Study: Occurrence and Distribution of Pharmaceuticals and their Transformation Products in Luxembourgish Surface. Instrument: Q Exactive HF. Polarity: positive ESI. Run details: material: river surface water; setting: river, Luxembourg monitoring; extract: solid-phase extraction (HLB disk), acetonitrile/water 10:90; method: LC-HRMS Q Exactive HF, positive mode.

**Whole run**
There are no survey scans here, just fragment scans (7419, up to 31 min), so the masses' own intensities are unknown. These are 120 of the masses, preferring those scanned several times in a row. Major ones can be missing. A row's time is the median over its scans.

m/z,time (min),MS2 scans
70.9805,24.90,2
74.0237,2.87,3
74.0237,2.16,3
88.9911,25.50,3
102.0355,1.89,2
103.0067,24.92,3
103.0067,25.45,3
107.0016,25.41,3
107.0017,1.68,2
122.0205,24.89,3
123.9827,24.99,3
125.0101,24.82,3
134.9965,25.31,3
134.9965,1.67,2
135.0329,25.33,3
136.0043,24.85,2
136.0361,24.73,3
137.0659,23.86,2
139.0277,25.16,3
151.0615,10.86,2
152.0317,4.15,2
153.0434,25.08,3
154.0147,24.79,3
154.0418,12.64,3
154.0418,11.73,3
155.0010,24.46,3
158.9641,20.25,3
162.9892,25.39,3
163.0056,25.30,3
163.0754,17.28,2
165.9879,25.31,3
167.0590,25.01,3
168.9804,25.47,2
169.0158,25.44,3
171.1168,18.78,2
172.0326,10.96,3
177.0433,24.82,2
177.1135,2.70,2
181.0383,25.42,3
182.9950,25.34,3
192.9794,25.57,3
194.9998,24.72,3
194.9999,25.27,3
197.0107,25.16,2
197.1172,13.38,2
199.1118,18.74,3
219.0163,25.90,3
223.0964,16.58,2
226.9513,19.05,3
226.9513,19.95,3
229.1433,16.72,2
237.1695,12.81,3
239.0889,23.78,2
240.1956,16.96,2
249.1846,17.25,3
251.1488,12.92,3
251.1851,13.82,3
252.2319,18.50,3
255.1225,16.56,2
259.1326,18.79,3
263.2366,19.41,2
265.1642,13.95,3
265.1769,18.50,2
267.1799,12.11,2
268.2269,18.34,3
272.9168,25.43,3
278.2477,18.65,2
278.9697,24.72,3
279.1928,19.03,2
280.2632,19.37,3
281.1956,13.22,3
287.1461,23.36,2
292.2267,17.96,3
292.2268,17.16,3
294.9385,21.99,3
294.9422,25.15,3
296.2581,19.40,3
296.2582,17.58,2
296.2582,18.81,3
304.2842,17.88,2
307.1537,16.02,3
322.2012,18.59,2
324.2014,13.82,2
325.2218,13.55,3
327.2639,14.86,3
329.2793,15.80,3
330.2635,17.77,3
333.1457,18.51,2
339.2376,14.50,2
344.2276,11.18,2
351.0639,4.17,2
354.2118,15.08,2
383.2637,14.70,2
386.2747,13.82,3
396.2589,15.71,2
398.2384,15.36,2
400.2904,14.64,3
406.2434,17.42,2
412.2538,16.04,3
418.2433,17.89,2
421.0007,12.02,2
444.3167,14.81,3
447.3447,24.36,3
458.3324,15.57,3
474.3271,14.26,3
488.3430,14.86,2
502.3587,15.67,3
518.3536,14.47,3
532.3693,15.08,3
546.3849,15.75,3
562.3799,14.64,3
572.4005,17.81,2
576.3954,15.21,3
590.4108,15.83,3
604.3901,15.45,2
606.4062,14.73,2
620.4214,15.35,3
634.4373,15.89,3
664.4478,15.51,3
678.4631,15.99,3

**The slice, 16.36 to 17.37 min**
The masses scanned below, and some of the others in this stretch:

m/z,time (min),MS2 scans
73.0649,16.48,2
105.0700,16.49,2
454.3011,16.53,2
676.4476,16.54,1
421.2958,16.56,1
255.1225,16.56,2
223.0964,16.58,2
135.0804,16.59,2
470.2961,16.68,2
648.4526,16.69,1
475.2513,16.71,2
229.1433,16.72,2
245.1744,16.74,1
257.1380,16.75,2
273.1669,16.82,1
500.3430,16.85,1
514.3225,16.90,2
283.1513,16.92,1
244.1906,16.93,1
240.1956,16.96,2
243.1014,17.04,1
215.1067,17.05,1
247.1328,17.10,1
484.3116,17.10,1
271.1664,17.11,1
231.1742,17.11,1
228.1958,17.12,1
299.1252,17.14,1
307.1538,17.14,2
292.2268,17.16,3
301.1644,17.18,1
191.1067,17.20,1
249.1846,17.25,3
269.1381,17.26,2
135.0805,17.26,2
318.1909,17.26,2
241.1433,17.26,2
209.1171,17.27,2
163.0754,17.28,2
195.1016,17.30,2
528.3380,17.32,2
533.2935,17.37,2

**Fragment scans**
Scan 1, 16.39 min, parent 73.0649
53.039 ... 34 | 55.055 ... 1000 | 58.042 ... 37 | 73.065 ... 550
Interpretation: C4H9O+; most likely C4H8O as [M+H]+. No structure assigned. (p = 0.95). Class: Organooxygen compounds.
Assigned peaks:
m/z 55.055 C4H7+ (loss of H2O)
m/z 73.065 precursor
Ranked candidates for C4H8O [M+H]+:
Butanone, CCC(C)=O, p=29%
2-methylpropanal, CC(C)C=O, p=11%
something else, p=60%

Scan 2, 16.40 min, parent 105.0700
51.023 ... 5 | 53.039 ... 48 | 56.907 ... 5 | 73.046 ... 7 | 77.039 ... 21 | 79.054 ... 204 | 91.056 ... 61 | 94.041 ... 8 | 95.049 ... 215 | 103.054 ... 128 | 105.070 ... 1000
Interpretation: The ion is C8H9+.

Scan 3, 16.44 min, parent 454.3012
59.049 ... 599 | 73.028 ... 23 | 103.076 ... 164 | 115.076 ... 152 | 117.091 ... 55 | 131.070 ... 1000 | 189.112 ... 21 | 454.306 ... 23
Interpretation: Best ion formula, uncertain: C21H44NO9+. (p = 0.64).
Assigned peaks:
m/z 59.049 C3H7O+
m/z 103.076 C5H11O2+
m/z 115.076 C6H11O2+
m/z 117.091 C6H13O2+
m/z 131.070 C6H11O3+
m/z 454.306 precursor

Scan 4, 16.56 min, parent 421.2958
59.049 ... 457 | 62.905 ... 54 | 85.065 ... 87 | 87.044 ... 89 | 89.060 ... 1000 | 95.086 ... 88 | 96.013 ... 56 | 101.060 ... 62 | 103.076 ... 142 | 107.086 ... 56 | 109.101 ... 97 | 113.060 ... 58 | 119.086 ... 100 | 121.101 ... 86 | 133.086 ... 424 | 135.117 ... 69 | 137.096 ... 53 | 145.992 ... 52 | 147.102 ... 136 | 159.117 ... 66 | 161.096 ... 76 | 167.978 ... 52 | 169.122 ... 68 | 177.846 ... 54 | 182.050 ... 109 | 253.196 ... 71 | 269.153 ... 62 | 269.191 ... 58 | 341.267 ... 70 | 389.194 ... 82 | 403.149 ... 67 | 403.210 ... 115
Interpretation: Best ion formula, uncertain: C25H41O5+. (p = 0.61).
Assigned peaks:
m/z 59.049 C3H7O+
m/z 85.065 C5H9O+
m/z 87.044 C4H7O2+
m/z 95.086 C7H11+
m/z 101.060 C5H9O2+
m/z 103.076 C5H11O2+
m/z 107.086 C8H11+
m/z 109.101 C8H13+
m/z 113.060 C6H9O2+
m/z 119.086 C9H11+
m/z 121.101 C9H13+
m/z 135.117 C10H15+
m/z 137.096 C9H13O+
m/z 147.102 C7H15O3+
m/z 159.117 C12H15+
m/z 161.096 C11H13O+
m/z 169.122 C10H17O2+
m/z 341.267 C20H37O4+ (loss of C5H4O)

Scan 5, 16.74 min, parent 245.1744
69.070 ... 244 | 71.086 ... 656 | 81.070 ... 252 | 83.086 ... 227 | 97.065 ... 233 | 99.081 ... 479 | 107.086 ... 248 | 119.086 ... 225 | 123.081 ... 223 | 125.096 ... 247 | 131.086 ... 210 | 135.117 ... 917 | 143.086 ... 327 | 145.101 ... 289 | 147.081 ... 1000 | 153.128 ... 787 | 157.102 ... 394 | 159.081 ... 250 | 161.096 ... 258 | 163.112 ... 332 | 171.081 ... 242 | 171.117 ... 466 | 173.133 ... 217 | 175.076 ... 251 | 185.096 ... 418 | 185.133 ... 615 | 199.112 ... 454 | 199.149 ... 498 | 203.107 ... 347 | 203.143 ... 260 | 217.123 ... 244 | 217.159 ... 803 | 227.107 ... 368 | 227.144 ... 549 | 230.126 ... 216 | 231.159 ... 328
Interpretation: Best ion formula, uncertain: C13H25O4+. (p = 0.58).
Assigned peaks:
m/z 69.070 C5H9+
m/z 71.086 C5H11+
m/z 81.070 C6H9+
m/z 83.086 C6H11+
m/z 97.065 C6H9O+
m/z 99.081 C6H11O+
m/z 107.086 C8H11+
m/z 119.086 C9H11+
m/z 123.081 C8H11O+
m/z 125.096 C8H13O+
m/z 131.086 C10H11+
m/z 135.117 C10H15+
m/z 143.086 C11H11+
m/z 145.101 C11H13+
m/z 147.081 C10H11O+
m/z 153.128 C10H17O+ (loss of C3H8O3)
m/z 157.102 C12H13+
m/z 161.096 C11H13O+
m/z 163.112 C11H15O+
m/z 173.133 C13H17+
m/z 231.159 C12H23O4+ (loss of CH2)

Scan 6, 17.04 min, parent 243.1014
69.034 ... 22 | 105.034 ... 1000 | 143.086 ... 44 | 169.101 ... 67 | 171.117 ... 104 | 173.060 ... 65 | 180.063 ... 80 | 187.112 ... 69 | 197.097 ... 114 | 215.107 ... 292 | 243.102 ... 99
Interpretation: The ion is C15H15O3+. (p = 1.00).
Assigned peaks:
m/z 105.034 C7H5O+
m/z 143.086 C11H11+
m/z 169.101 C13H13+ (loss of C2H2O3)
m/z 171.117 C13H15+ (loss of C2O3)
m/z 173.060 C11H9O2+ (loss of C4H6O)
m/z 187.112 C13H15O+ (loss of C2O2)
m/z 197.097 C14H13O+ (loss of CH2O2)
m/z 215.107 C14H15O2+ (loss of CO)
m/z 243.102 precursor

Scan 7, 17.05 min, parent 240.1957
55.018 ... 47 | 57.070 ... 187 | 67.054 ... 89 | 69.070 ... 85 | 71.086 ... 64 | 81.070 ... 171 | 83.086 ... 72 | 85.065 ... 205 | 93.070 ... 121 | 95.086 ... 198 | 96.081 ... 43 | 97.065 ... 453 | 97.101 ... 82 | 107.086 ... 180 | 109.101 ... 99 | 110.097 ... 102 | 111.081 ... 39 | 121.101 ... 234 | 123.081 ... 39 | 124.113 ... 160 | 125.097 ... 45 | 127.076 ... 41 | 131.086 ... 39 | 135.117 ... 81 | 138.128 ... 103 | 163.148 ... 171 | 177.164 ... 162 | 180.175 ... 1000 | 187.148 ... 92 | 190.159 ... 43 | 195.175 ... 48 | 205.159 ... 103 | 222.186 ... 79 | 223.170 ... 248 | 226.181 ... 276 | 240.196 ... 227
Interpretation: The ion is C14H26NO2+. (p = 0.98).
Assigned peaks:
m/z 55.018 C3H3O+
m/z 57.070 C4H9+
m/z 67.054 C5H7+
m/z 69.070 C5H9+
m/z 71.086 C5H11+
m/z 81.070 C6H9+
m/z 83.086 C6H11+
m/z 85.065 C5H9O+
m/z 93.070 C7H9+
m/z 95.086 C7H11+
m/z 96.081 C6H10N+
m/z 97.065 C6H9O+
m/z 97.101 C7H13+
m/z 107.086 C8H11+
m/z 109.101 C8H13+
m/z 110.097 C7H12N+
m/z 121.101 C9H13+
m/z 124.113 C8H14N+
m/z 125.097 C8H13O+
m/z 127.076 C7H11O2+
m/z 135.117 C10H15+
m/z 138.128 C9H16N+
m/z 163.148 C12H19+ (loss of C2H7NO2)
m/z 177.164 C13H21+ (loss of CH5NO2)
m/z 180.175 C12H22N+ (loss of C2H4O2)
m/z 187.148 C14H19+ (loss of 2 H2O + NH3)
m/z 190.159 C13H20N+
m/z 195.175 C13H23O+ (loss of CH3NO)
m/z 205.159 C14H21O+ (loss of H2O + NH3)
m/z 222.186 C14H24NO+ (loss of H2O)
m/z 223.170 C14H23O2+ (loss of NH3)
m/z 226.181 C13H24NO2+ (loss of CH2)
m/z 240.196 precursor

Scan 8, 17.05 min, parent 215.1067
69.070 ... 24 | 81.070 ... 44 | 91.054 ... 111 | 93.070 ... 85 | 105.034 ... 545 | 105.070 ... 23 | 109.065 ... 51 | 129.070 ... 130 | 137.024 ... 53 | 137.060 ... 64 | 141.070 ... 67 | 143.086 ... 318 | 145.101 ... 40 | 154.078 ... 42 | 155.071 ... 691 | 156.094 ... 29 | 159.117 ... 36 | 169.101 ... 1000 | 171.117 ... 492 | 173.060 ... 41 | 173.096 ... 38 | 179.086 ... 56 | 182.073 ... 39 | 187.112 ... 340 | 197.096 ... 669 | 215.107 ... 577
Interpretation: The ion is C14H15O2+. (p = 0.99).
Assigned peaks:
m/z 81.070 C6H9+
m/z 91.054 C7H7+
m/z 93.070 C7H9+
m/z 105.034 C7H5O+
m/z 109.065 C7H9O+
m/z 129.070 C10H9+ (loss of C4H6O2)
m/z 137.060 C8H9O2+ (loss of C6H6)
m/z 141.070 C11H9+ (loss of C3H6O2)
m/z 143.086 C11H11+ (loss of C3H4O2)
m/z 145.101 C11H13+ (loss of C3H2O2)
m/z 169.101 C13H13+ (loss of CH2O2)
m/z 171.117 C13H15+ (loss of CO2)
m/z 173.060 C11H9O2+ (loss of C3H6)
m/z 179.086 C14H11+ (loss of 2 H2O)
m/z 187.112 C13H15O+ (loss of CO)
m/z 197.096 C14H13O+ (loss of H2O)
m/z 215.107 precursor

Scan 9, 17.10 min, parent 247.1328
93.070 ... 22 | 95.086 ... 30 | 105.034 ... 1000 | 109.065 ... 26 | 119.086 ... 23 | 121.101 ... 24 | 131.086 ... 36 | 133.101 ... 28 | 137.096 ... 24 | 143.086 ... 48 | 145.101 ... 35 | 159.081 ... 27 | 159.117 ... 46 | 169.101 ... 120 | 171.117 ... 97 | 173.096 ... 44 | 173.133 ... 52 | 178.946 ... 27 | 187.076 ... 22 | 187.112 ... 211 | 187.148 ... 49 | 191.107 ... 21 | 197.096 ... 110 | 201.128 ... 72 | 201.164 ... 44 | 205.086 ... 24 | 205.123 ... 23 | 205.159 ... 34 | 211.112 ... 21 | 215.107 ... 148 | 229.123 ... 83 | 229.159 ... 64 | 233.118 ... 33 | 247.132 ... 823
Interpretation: The ion is C15H19O3+. (p = 1.00).
Assigned peaks:
m/z 105.034 C7H5O+
m/z 143.086 C11H11+
m/z 159.117 C12H15+ (loss of C3H4O3)
m/z 169.101 C13H13+ (loss of C2H6O3)
m/z 171.117 C13H15+ (loss of C2H4O3)
m/z 173.096 C12H13O+ (loss of C3H6O2)
m/z 173.133 C13H17+ (loss of C2H2O3)
m/z 187.112 C13H15O+ (loss of C2H4O2)
m/z 197.096 C14H13O+
m/z 201.128 C14H17O+ (loss of CH2O2)
m/z 215.107 C14H15O2+ (loss of CH4O)
m/z 229.123 C15H17O2+ (loss of H2O)
m/z 247.132 precursor

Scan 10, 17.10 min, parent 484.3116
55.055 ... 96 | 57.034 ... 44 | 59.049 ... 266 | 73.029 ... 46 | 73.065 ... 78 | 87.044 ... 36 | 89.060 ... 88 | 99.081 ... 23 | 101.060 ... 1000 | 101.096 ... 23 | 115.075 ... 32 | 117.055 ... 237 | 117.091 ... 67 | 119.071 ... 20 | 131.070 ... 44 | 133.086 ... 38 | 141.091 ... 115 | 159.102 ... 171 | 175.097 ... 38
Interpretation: Formula candidates: C22H46NO10+ 0.41. By mass alone: 117.055 C5H9O3+, 89.060 C4H9O2+, 59.049 C3H7O+, 55.055 C4H7+.

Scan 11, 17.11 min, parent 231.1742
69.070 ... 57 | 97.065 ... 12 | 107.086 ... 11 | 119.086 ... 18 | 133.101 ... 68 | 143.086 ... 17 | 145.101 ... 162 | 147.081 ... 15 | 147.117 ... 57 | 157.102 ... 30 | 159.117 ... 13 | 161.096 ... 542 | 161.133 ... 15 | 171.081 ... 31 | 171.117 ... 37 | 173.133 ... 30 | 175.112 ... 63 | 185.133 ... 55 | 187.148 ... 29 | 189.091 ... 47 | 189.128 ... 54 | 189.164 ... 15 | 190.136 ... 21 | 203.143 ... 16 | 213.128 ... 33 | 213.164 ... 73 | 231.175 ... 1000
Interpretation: The ion is C16H23O+. (p = 0.99).
Assigned peaks:
m/z 69.070 C5H9+
m/z 133.101 C10H13+ (loss of C6H10O)
m/z 145.101 C11H13+ (loss of C5H10O)
m/z 147.117 C11H15+ (loss of C5H8O)
m/z 157.102 C12H13+ (loss of C4H10O)
m/z 161.096 C11H13O+ (loss of C5H10)
m/z 171.117 C13H15+ (loss of C3H8O)
m/z 173.133 C13H17+ (loss of C3H6O)
m/z 175.112 C12H15O+ (loss of C4H8)
m/z 185.133 C14H17+ (loss of C2H6O)
m/z 187.148 C14H19+ (loss of C2H4O)
m/z 189.128 C13H17O+ (loss of C3H6)
m/z 213.164 C16H21+ (loss of H2O)
m/z 231.175 precursor

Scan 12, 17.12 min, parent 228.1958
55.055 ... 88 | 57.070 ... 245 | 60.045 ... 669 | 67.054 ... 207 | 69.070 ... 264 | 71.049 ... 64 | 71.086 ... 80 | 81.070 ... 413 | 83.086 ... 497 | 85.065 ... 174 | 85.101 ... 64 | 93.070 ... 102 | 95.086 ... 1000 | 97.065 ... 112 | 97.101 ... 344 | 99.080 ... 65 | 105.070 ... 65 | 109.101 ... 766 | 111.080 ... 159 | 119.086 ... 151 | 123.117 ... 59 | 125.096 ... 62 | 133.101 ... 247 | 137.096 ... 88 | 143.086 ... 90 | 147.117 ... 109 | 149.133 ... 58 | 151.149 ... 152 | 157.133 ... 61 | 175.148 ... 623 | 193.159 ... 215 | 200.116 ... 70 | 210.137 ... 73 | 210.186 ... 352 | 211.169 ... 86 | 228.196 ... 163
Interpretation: The ion is C13H26NO2+. (p = 1.00). Class: Fatty Acyls.
Assigned peaks:
m/z 55.055 C4H7+
m/z 57.070 C4H9+
m/z 60.045 C2H6NO+
m/z 67.054 C5H7+
m/z 69.070 C5H9+
m/z 71.049 C4H7O+
m/z 71.086 C5H11+
m/z 81.070 C6H9+
m/z 83.086 C6H11+
m/z 85.065 C5H9O+
m/z 85.101 C6H13+
m/z 93.070 C7H9+
m/z 95.086 C7H11+
m/z 97.065 C6H9O+
m/z 97.101 C7H13+
m/z 99.080 C6H11O+
m/z 105.070 C8H9+
m/z 109.101 C8H13+
m/z 111.080 C7H11O+
m/z 119.086 C9H11+
m/z 123.117 C9H15+
m/z 125.096 C8H13O+
m/z 133.101 C10H13+
m/z 147.117 C11H15+
m/z 149.133 C11H17+
m/z 151.149 C11H19+ (loss of C2H7NO2)
m/z 175.148 C13H19+ (loss of 2 H2O + NH3)
m/z 193.159 C13H21O+ (loss of H2O + NH3)
m/z 210.186 C13H24NO+ (loss of H2O)
m/z 211.169 C13H23O2+ (loss of NH3)
m/z 228.196 precursor

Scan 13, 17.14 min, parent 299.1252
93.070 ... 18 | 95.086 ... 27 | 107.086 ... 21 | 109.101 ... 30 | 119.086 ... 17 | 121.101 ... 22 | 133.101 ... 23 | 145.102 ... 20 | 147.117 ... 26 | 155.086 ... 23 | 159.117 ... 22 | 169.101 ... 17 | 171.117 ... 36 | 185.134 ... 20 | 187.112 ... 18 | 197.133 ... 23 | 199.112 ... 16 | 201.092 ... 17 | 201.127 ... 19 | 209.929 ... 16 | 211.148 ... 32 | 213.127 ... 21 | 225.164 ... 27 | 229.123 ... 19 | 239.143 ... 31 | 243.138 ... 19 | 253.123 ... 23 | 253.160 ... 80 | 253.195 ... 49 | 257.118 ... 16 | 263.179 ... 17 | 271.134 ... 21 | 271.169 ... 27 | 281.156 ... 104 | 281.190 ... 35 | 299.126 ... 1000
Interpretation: The ion is C16H20NaO4+. Another ion of the same compound would help confirm this. (p = 0.94).
Assigned peaks:
m/z 93.070 C7H9+
m/z 95.086 C7H11+
m/z 107.086 C8H11+
m/z 109.101 C8H13+
m/z 119.086 C9H11+
m/z 121.101 C9H13+
m/z 133.101 C10H13+
m/z 145.102 C11H13+
m/z 147.117 C11H15+
m/z 155.086 C12H11+
m/z 159.117 C12H15+
m/z 169.101 C13H13+
m/z 171.117 C13H15+
m/z 185.134 C14H17+
m/z 187.112 C13H15O+
m/z 197.133 C15H17+
m/z 199.112 C14H15O+
m/z 201.092 C13H13O2+ (loss of C3H7NaO2)
m/z 201.127 C14H17O+ (loss of C2H3NaO3)
m/z 213.127 C15H17O+ (loss of CH3NaO3)
m/z 229.123 C15H17O2+ (loss of CH3NaO2)
m/z 257.118 C16H17O3+
m/z 299.126 precursor

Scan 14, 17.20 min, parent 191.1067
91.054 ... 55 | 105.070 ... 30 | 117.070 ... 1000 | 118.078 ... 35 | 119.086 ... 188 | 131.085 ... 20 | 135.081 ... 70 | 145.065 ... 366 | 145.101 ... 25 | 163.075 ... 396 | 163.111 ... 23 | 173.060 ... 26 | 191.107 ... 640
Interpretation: The ion is C12H15O2+. (p = 1.00).
Assigned peaks:
m/z 91.054 C7H7+
m/z 117.070 C9H9+ (loss of C3H6O2)
m/z 119.086 C9H11+ (loss of C3H4O2)
m/z 135.081 C9H11O+ (loss of C3H4O)
m/z 145.065 C10H9O+ (loss of C2H6O)
m/z 163.075 C10H11O2+ (loss of C2H4)
m/z 191.107 precursor

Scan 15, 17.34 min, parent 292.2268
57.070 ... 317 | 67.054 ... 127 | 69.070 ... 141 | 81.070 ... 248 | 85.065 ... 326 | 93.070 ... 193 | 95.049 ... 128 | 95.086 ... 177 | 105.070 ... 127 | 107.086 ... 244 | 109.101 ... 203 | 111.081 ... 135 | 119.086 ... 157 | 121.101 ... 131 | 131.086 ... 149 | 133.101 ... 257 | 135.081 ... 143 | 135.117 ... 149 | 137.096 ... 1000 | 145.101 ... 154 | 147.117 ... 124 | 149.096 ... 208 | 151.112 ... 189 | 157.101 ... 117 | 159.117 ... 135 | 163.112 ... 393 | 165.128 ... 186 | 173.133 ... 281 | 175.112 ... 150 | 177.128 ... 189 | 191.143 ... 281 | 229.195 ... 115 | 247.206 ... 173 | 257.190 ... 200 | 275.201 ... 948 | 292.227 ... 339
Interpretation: Best ion formula, uncertain: C18H30NO2+. (p = 0.79).
Assigned peaks:
m/z 57.070 C4H9+
m/z 67.054 C5H7+
m/z 69.070 C5H9+
m/z 81.070 C6H9+
m/z 85.065 C5H9O+
m/z 93.070 C7H9+
m/z 95.049 C6H7O+
m/z 95.086 C7H11+
m/z 105.070 C8H9+
m/z 107.086 C8H11+
m/z 109.101 C8H13+
m/z 111.081 C7H11O+
m/z 119.086 C9H11+
m/z 121.101 C9H13+
m/z 131.086 C10H11+
m/z 133.101 C10H13+
m/z 135.081 C9H11O+
m/z 135.117 C10H15+
m/z 137.096 C9H13O+
m/z 145.101 C11H13+
m/z 147.117 C11H15+
m/z 149.096 C10H13O+
m/z 151.112 C10H15O+
m/z 157.101 C12H13+
m/z 159.117 C12H15+
m/z 163.112 C11H15O+
m/z 165.128 C11H17O+
m/z 173.133 C13H17+
m/z 175.112 C12H15O+
m/z 177.128 C12H17O+
m/z 191.143 C13H19O+
m/z 229.195 C17H25+ (loss of CH5NO2)
m/z 247.206 C17H27O+ (loss of CH3NO)
m/z 257.190 C18H25O+ (loss of H2O + NH3)
m/z 275.201 C18H27O2+ (loss of NH3)
m/z 292.227 precursor

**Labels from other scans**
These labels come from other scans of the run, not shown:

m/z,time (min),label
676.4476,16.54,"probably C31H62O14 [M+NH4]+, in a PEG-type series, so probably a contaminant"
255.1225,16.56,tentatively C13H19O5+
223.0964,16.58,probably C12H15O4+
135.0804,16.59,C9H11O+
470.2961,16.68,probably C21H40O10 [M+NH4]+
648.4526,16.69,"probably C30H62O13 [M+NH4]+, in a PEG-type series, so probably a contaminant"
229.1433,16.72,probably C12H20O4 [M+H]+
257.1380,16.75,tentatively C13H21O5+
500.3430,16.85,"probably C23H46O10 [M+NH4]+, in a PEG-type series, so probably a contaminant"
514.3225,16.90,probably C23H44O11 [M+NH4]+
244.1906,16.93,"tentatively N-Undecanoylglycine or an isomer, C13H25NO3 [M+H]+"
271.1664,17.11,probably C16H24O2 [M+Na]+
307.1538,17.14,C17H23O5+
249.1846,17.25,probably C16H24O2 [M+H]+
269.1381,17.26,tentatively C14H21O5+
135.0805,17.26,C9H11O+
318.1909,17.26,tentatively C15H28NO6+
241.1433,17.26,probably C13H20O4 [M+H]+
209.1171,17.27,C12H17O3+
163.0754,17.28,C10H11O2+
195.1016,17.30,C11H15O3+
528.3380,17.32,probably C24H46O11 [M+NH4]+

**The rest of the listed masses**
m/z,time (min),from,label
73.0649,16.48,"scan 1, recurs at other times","probably C4H8O [M+H]+ (perhaps background, or a peak's tail)"
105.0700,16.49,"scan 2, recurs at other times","probably C8H9+ (perhaps background, or a peak's tail)"
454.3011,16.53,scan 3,tentatively C21H44NO9+
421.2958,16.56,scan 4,tentatively C25H41O5+
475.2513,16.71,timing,probably [M+Na]+ of the molecule that gives 470.2961 (C21H40O10)
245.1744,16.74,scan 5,tentatively C13H25O4+
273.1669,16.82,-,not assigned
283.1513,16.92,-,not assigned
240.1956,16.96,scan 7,C14H26NO2+
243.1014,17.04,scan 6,C15H15O3+
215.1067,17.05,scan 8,C14H15O2+
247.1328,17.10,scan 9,C15H19O3+
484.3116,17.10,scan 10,not assigned
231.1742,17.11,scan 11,C16H23O+
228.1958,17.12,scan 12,C13H26NO2+
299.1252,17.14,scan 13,probably C16H20NaO4+
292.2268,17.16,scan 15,tentatively C18H30NO2+
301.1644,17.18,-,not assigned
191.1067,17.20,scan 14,C12H15O2+
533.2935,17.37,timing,probably [M+Na]+ of the molecule that gives 528.3380 (C24H46O11)

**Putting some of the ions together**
- At 16.68 min, 2 masses probably come from one molecule, C21H40O10: 470.2961 [M+NH4]+ and 475.2513 [M+Na]+.
- At 17.32 min, 2 masses probably come from one molecule, C24H46O11: 528.3380 [M+NH4]+ and 533.2935 [M+Na]+.